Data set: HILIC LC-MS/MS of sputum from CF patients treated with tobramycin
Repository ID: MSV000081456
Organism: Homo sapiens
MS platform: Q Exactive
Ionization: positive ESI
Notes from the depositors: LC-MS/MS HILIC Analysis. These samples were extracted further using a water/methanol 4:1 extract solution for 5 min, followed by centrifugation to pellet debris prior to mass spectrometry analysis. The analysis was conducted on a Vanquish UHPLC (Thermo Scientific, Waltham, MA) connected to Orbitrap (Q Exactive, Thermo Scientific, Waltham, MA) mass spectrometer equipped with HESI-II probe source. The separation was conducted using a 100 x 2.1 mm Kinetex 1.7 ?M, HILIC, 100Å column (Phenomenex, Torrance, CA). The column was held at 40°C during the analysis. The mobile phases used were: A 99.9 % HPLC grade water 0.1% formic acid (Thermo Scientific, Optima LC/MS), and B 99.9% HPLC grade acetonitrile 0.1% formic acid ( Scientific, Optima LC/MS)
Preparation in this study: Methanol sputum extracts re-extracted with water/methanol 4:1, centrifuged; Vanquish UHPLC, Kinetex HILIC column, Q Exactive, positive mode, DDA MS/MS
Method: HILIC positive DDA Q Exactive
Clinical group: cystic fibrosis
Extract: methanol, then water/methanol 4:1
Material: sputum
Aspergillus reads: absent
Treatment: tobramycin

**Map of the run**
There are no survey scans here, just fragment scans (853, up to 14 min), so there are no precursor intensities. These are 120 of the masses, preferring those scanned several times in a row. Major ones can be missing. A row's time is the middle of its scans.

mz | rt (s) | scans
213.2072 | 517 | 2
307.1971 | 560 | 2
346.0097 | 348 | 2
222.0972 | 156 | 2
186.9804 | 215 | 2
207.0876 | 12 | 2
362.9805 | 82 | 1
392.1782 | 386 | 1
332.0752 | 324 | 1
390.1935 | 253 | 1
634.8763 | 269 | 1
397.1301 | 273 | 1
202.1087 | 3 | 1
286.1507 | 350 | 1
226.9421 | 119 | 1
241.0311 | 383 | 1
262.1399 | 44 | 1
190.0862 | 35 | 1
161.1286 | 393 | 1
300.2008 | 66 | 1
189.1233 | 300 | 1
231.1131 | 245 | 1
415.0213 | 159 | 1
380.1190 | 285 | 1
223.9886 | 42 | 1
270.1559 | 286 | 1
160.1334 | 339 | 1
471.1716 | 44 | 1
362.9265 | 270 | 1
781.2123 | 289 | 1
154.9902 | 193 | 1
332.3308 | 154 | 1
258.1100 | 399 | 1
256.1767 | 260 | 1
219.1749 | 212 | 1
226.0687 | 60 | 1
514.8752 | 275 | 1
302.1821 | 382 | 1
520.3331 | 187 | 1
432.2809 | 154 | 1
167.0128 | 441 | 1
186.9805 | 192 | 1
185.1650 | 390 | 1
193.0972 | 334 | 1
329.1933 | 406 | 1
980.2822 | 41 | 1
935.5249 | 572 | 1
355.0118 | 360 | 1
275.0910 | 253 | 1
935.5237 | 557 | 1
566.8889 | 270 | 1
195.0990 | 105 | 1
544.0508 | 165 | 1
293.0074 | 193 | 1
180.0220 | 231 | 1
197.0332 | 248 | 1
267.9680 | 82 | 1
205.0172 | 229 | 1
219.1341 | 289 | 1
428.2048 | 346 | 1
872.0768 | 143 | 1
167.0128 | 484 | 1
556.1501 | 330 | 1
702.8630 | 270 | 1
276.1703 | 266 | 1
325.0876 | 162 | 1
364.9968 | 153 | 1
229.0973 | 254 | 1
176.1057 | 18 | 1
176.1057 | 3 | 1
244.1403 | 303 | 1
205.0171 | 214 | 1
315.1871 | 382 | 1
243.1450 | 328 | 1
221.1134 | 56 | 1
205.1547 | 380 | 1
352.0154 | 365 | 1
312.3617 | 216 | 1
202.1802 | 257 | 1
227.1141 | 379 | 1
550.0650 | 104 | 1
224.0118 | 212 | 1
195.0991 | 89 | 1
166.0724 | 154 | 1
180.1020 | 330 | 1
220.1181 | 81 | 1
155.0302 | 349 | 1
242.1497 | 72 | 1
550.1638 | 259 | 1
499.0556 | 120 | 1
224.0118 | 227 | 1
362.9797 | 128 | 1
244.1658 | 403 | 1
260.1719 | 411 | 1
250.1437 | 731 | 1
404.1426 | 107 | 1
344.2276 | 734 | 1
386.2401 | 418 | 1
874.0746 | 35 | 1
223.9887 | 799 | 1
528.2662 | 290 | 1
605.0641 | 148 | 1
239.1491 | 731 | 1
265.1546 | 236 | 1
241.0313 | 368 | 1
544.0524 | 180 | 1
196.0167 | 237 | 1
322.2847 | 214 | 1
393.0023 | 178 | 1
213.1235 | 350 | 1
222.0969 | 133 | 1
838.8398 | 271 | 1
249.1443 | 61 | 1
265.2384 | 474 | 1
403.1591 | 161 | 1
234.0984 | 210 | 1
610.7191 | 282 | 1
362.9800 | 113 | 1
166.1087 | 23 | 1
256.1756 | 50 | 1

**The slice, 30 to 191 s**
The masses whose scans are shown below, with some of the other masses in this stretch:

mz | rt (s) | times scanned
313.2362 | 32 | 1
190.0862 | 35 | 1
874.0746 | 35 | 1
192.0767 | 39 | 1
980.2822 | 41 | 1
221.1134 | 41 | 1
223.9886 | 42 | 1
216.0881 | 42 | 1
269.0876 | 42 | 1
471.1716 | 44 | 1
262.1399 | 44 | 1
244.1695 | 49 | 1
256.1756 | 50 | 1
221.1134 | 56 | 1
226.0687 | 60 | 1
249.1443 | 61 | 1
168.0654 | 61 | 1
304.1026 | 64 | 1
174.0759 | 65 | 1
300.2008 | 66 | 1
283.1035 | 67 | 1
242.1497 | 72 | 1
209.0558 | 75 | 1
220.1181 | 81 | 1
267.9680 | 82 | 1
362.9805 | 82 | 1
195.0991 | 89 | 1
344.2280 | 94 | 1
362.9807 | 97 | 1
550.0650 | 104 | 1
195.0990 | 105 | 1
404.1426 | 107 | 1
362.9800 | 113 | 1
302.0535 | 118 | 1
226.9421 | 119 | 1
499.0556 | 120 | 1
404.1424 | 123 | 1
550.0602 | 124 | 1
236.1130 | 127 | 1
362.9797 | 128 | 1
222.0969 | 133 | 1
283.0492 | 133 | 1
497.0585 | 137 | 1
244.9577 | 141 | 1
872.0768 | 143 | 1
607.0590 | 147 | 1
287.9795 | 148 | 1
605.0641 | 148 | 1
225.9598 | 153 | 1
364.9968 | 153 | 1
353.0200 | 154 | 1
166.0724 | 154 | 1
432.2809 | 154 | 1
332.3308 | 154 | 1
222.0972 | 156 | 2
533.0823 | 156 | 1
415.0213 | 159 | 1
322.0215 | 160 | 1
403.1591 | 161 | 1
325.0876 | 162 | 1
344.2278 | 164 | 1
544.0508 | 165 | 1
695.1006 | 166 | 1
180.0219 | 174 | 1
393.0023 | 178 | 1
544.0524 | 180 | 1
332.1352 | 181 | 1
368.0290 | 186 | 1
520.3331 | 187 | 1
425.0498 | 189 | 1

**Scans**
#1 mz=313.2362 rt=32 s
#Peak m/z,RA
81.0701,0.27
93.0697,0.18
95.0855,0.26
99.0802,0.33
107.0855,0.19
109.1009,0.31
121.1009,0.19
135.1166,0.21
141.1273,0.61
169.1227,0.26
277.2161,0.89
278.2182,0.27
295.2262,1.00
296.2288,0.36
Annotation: Composition C18H33O4+; not identified further.
Assigned peaks: m/z 81.0701 C6H9+; m/z 93.0697 C7H9+; m/z 95.0855 C7H11+; m/z 99.0802 C6H11O+; m/z 107.0855 C8H11+; m/z 109.1009 C8H13+; m/z 121.1009 C9H13+; m/z 135.1166 C10H15+; m/z 141.1273 C9H17O+; m/z 169.1227 C10H17O2+; m/z 277.2161 C18H29O2+ (2 H2O lost); m/z 295.2262 C18H31O3+ (H2O lost)

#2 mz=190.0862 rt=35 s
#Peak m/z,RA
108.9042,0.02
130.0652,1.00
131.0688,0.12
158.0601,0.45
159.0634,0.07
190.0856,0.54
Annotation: Ion C11H12NO2+, likely [M+H]+ of C11H11NO2; structure open.
Assigned peaks: m/z 130.0652 C9H8N+ (C2H4O2 lost); m/z 158.0601 C10H8NO+ (CH4O lost); m/z 190.0856 C11H12NO2+ (precursor)

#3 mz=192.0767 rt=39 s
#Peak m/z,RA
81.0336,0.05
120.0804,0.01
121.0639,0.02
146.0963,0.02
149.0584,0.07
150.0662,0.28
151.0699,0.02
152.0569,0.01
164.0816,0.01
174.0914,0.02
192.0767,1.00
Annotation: Ion C9H10N3O2+, likely [M+H]+ of C9H9N3O2; structure open.
Candidates for C9H9N3O2 [M+H]+, with the chance of each: 14% CC(=O)Cc1cnc2cc[nH]c(=O)n12 (in silico); 3% N-(2-oxo-1,3-dihydrobenzimidazol-5-yl)acetamide, CC(=O)Nc1ccc2[nH]c(=O)[nH]c2c1; 83% none of these
Assigned peaks: m/z 81.0336 C5H5O+; m/z 121.0639 C8H9O+ (CHN3O lost); m/z 149.0584 C7H7N3O+•; m/z 150.0662 C7H8N3O+ (C2H2O lost); m/z 192.0767 C9H10N3O2+ (precursor)

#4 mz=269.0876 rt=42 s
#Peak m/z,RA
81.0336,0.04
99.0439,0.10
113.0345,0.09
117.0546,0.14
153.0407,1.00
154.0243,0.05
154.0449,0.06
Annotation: Ion C10H13N4O5+, likely [M+H]+ of C10H12N4O5; structure open. Class: Purine nucleosides.
Candidates for C10H12N4O5 [M+H]+, with the chance of each: 6% O=c1[nH]c(=O)c2ncn(C3CC(O)C(CO)O3)c2[nH]1; 4% xanthosine, O=c1nc(O)c2c(ncn2C2CC(O)C(CO)O2)[nH]1; 90% none of these
Assigned peaks: m/z 81.0336 C5H5O+; m/z 99.0439 C5H7O2+; m/z 113.0345 C4H5N2O2+; m/z 117.0546 C5H9O3+; m/z 153.0407 C5H5N4O2+; m/z 154.0243 C5H4N3O3+

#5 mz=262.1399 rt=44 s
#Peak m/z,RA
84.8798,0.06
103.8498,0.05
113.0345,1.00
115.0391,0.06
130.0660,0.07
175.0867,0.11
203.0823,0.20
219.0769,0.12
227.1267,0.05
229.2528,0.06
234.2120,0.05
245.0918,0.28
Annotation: Ion formula probably C10H20N3O5+. Another ion of the same compound would help confirm this.
Assigned peaks: m/z 113.0345 C4H5N2O2+; m/z 130.0660 C9H8N+

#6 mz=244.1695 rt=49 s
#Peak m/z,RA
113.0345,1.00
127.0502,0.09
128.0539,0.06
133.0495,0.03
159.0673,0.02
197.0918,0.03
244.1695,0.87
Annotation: Unassigned.

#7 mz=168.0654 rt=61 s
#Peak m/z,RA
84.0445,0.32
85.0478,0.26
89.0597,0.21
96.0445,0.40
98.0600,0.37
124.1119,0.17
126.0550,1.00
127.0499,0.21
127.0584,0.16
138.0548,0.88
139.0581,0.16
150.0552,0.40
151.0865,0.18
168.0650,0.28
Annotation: Composition C8H10NO3+; not identified further. May be an in-source fragment.
Assigned peaks: m/z 84.0445 C4H6NO+ (C4H4O2 lost); m/z 96.0445 C5H6NO+ (C3H4O2 lost); m/z 98.0600 C5H8NO+ (C3H2O2 lost); m/z 126.0550 C6H8NO2+ (C2H2O lost); m/z 138.0548 C7H8NO2+ (CH2O lost); m/z 150.0552 C8H8NO2+ (H2O lost); m/z 168.0650 C8H10NO3+ (precursor)

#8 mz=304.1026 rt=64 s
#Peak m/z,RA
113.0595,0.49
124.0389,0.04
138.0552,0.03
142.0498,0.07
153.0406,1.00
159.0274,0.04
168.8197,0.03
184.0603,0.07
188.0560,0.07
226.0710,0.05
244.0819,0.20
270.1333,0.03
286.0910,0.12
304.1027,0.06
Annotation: Ion formula probably C11H15N5NaO4+. Another ion of the same compound would help confirm this.
Assigned peaks: m/z 113.0595 C6H9O2+; m/z 142.0498 C6H8NO3+; m/z 153.0406 C5H5N4O2+; m/z 159.0274 C5H4N4NaO+; m/z 188.0560 C8H6N5O+; m/z 286.0910 C11H13N5NaO3+ (H2O lost); m/z 304.1027 C11H15N5NaO4+ (precursor)

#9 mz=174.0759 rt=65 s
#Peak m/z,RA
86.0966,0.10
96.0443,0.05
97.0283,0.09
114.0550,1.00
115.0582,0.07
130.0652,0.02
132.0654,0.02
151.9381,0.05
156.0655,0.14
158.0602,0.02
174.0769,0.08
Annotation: Ion C7H12NO4+, likely [M+H]+ of C7H11NO4; structure open.
Assigned peaks: m/z 86.0966 C5H12N+ (C2O4 lost); m/z 96.0443 C5H6NO+ (C2H6O3 lost); m/z 97.0283 C5H5O2+ (C2H7NO2 lost); m/z 114.0550 C5H8NO2+ (C2H4O2 lost); m/z 156.0655 C7H10NO3+ (H2O lost); m/z 174.0769 C7H12NO4+ (precursor)

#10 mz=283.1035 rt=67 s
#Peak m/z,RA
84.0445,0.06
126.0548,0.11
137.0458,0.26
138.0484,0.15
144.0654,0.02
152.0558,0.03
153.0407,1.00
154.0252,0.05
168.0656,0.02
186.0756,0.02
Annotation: Ion C11H15N4O5+, likely [M+H]+ of C11H14N4O5; structure open.
Assigned peaks: m/z 84.0445 C4H6NO+; m/z 126.0548 C6H8NO2+; m/z 137.0458 C5H5N4O+; m/z 153.0407 C5H5N4O2+; m/z 154.0252 C5H4N3O3+

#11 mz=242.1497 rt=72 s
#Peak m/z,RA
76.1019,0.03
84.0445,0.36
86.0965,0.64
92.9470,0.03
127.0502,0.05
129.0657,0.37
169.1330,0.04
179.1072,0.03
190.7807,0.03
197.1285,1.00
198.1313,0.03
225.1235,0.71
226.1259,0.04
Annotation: Tentatively CC(C)CC1NC(=O)C(CCC(N)=O)NC1=O or a related isomer (C11H19N3O3, [M+H]+). Class: Carboxylic acids and derivatives.
Candidates for C11H19N3O3 [M+H]+, with the chance of each: 37% CC(C)CC1NC(=O)C(CCC(N)=O)NC1=O; 3% 3-(5-butan-2-yl-3,6-dioxopiperazin-2-yl)propanamide, CCC(C)C1NC(=O)C(CCC(N)=O)NC1=O (in silico); 60% none of these
Assigned peaks: m/z 84.0445 C4H6NO+; m/z 86.0965 C5H12N+; m/z 127.0502 C5H7N2O2+; m/z 129.0657 C5H9N2O2+; m/z 197.1285 C10H17N2O2+ (CH3NO lost); m/z 225.1235 C11H17N2O3+ (NH3 lost)

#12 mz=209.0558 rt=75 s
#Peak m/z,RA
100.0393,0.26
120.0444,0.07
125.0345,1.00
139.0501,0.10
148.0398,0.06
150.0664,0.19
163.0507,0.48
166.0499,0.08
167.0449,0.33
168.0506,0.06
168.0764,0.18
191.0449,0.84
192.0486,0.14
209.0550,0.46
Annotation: Composition C9H9N2O4+; not identified further.
Assigned peaks: m/z 100.0393 C4H6NO2+; m/z 120.0444 C7H6NO+ (C2H3NO3 lost); m/z 125.0345 C5H5N2O2+ (C4H4O2 lost); m/z 139.0501 C6H7N2O2+ (C3H2O2 lost); m/z 148.0398 C8H6NO2+ (CH3NO2 lost); m/z 163.0507 C8H7N2O2+ (CH2O2 lost); m/z 166.0499 C8H8NO3+ (HNCO lost); m/z 167.0449 C7H7N2O3+ (C2H2O lost); m/z 191.0449 C9H7N2O3+ (H2O lost); m/z 209.0550 C9H9N2O4+ (precursor)

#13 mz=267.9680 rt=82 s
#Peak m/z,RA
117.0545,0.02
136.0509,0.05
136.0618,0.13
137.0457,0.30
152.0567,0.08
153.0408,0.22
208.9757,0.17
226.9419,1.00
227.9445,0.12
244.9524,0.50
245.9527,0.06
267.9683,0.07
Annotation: Unknown.

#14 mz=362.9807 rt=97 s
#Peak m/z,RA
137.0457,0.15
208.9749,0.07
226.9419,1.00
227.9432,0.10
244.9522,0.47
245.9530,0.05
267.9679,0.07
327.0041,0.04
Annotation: Likely inorganic or metal-containing ion.

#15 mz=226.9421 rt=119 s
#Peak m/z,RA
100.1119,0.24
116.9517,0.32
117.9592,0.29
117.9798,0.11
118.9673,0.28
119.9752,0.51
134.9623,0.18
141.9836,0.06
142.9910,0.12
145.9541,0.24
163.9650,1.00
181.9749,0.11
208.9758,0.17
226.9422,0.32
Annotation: Likely inorganic or metal-containing ion.

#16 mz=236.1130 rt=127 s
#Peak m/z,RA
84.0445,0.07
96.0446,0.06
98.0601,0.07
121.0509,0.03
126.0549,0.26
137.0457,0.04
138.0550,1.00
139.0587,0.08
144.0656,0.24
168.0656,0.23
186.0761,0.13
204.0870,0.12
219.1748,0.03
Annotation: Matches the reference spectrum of Methyl 2-acetamido-2-deoxy-beta-D-glucopyranoside. Formula C9H17NO6, ion [M+H]+, structure OC1C(O)C(CO)OC(OC)C1NC(C)=O. Regioisomers cannot be ruled out by MS2.
Assigned peaks: m/z 84.0445 C4H6NO+; m/z 96.0446 C5H6NO+; m/z 126.0549 C6H8NO2+; m/z 138.0550 C7H8NO2+; m/z 144.0656 C6H10NO3+ (C3H8O3 lost); m/z 168.0656 C8H10NO3+; m/z 186.0761 C8H12NO4+; m/z 204.0870 C8H14NO5+ HexNAc oxonium

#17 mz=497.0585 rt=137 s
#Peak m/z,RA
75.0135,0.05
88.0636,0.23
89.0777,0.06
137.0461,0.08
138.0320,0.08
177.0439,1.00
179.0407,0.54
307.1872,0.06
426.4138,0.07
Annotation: Formula candidates: C22H17N4O6S2+, score 0.09. Fragments with one fitting formula: 137.0461 C5H5N4O+.

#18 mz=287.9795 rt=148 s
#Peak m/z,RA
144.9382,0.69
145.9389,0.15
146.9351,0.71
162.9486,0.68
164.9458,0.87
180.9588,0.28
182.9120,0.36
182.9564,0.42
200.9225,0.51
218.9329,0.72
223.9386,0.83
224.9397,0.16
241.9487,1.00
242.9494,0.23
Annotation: Likely inorganic or metal-containing ion.

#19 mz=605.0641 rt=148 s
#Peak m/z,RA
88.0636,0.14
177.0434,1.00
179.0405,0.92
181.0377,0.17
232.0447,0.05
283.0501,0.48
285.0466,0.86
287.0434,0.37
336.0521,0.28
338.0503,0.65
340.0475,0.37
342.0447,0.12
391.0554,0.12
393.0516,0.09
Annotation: Unassigned.

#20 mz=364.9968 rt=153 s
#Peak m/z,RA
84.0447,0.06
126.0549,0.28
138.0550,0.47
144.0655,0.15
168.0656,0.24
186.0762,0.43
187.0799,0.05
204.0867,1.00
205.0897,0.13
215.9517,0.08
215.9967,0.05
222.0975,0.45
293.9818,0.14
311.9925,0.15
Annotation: Fragments with one fitting formula: 144.0655 C6H10NO3+, 138.0550 C7H8NO2+, 126.0549 C6H8NO2+, 84.0447 C4H6NO+.

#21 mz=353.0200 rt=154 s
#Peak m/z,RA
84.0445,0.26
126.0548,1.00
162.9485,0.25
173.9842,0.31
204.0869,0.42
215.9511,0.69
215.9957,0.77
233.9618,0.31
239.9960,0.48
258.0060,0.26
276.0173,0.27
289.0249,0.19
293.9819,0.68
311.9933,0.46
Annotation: Fragments with one fitting formula: 126.0548 C6H8NO2+, 84.0445 C4H6NO+.

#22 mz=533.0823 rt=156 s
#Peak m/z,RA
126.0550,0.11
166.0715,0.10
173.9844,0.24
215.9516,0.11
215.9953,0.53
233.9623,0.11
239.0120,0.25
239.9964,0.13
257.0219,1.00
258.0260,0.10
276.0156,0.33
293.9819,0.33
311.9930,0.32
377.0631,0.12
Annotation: Fragments with one fitting formula: 126.0550 C6H8NO2+.

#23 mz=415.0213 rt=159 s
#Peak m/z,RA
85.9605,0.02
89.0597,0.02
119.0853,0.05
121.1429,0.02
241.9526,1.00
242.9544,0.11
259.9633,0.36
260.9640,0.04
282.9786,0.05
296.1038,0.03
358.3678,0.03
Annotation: Likely inorganic or metal-containing ion.

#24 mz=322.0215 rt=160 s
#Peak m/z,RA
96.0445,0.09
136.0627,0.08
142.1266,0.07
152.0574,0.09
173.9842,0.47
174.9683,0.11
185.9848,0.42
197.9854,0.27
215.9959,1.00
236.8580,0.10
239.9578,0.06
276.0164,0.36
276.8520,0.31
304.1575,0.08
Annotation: Precursor loses CH2O2 to 276.0164. Fragments with one fitting formula: 96.0445 C5H6NO+.

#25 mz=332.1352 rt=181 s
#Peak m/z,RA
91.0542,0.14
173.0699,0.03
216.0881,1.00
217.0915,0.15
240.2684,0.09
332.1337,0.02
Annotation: Fragments with one fitting formula: 91.0542 C7H7+.

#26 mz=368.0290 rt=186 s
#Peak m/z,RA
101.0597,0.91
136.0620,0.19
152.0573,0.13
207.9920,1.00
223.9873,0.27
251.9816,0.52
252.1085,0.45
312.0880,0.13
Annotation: Fragments with one fitting formula: 136.0620 C5H6N5+, 101.0597 C5H9O2+.

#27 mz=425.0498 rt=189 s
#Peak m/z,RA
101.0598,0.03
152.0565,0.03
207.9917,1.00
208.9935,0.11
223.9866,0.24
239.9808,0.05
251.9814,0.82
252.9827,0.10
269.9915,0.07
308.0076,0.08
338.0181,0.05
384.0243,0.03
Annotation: Formula candidates: C13H17N2O12S+, score 0.25.

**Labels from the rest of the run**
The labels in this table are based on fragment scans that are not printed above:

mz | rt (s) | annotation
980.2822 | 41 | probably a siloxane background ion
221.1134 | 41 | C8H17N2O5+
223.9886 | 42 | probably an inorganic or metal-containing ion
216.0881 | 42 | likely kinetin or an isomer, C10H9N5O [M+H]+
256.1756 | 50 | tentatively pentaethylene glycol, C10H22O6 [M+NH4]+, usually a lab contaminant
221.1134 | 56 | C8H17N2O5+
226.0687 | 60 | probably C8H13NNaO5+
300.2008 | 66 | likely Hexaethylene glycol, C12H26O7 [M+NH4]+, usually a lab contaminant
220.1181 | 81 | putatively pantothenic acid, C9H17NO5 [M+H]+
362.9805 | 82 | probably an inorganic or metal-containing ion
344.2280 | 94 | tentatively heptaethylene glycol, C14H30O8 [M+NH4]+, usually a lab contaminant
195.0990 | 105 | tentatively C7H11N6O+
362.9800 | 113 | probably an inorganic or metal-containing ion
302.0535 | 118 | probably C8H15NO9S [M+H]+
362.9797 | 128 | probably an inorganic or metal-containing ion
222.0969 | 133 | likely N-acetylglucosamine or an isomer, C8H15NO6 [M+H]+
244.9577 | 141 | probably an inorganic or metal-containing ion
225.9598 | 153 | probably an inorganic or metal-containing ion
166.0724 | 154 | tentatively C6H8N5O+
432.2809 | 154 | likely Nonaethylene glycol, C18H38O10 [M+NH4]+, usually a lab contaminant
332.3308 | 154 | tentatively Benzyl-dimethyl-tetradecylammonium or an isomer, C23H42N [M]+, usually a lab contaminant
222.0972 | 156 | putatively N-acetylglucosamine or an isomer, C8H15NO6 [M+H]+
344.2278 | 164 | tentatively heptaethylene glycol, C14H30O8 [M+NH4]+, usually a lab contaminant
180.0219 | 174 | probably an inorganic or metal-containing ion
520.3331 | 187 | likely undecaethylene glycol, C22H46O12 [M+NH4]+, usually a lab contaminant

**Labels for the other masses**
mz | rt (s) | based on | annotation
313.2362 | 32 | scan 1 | C18H33O4+
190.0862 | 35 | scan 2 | probably C11H11NO2 [M+H]+
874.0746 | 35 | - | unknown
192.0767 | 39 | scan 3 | probably C9H9N3O2 [M+H]+
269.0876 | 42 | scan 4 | probably C10H12N4O5 [M+H]+
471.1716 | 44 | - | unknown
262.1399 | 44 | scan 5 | tentatively C10H20N3O5+
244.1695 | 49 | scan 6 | unknown
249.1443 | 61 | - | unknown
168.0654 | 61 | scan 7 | C8H10NO3+
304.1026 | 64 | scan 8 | tentatively C11H15N5NaO4+
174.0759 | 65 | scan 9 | probably C7H11NO4 [M+H]+
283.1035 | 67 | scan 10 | probably C11H14N4O5 [M+H]+
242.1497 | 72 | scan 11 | tentatively CC(C)CC1NC(=O)C(CCC(N)=O)NC1=O or an isomer, C11H19N3O3 [M+H]+
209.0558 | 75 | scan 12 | C9H9N2O4+
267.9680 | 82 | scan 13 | unknown
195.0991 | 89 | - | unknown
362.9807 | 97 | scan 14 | probably an inorganic or metal-containing ion
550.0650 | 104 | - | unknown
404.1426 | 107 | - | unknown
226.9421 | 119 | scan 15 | probably an inorganic or metal-containing ion
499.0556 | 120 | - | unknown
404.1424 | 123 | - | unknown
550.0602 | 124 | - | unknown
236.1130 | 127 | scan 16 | putatively Methyl 2-acetamido-2-deoxy-beta-D-glucopyranoside, C9H17NO6 [M+H]+
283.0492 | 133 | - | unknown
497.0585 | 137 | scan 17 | unknown
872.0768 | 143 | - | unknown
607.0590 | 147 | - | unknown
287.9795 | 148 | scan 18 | probably an inorganic or metal-containing ion
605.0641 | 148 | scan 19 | unknown
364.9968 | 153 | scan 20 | unknown
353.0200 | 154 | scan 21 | unknown
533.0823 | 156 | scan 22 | unknown
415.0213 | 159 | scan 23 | probably an inorganic or metal-containing ion
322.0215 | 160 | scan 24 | unknown
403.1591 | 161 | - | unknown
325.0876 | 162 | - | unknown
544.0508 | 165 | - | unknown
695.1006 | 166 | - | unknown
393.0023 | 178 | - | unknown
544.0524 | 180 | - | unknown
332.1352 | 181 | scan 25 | unknown
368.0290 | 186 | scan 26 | unknown
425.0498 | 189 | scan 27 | unknown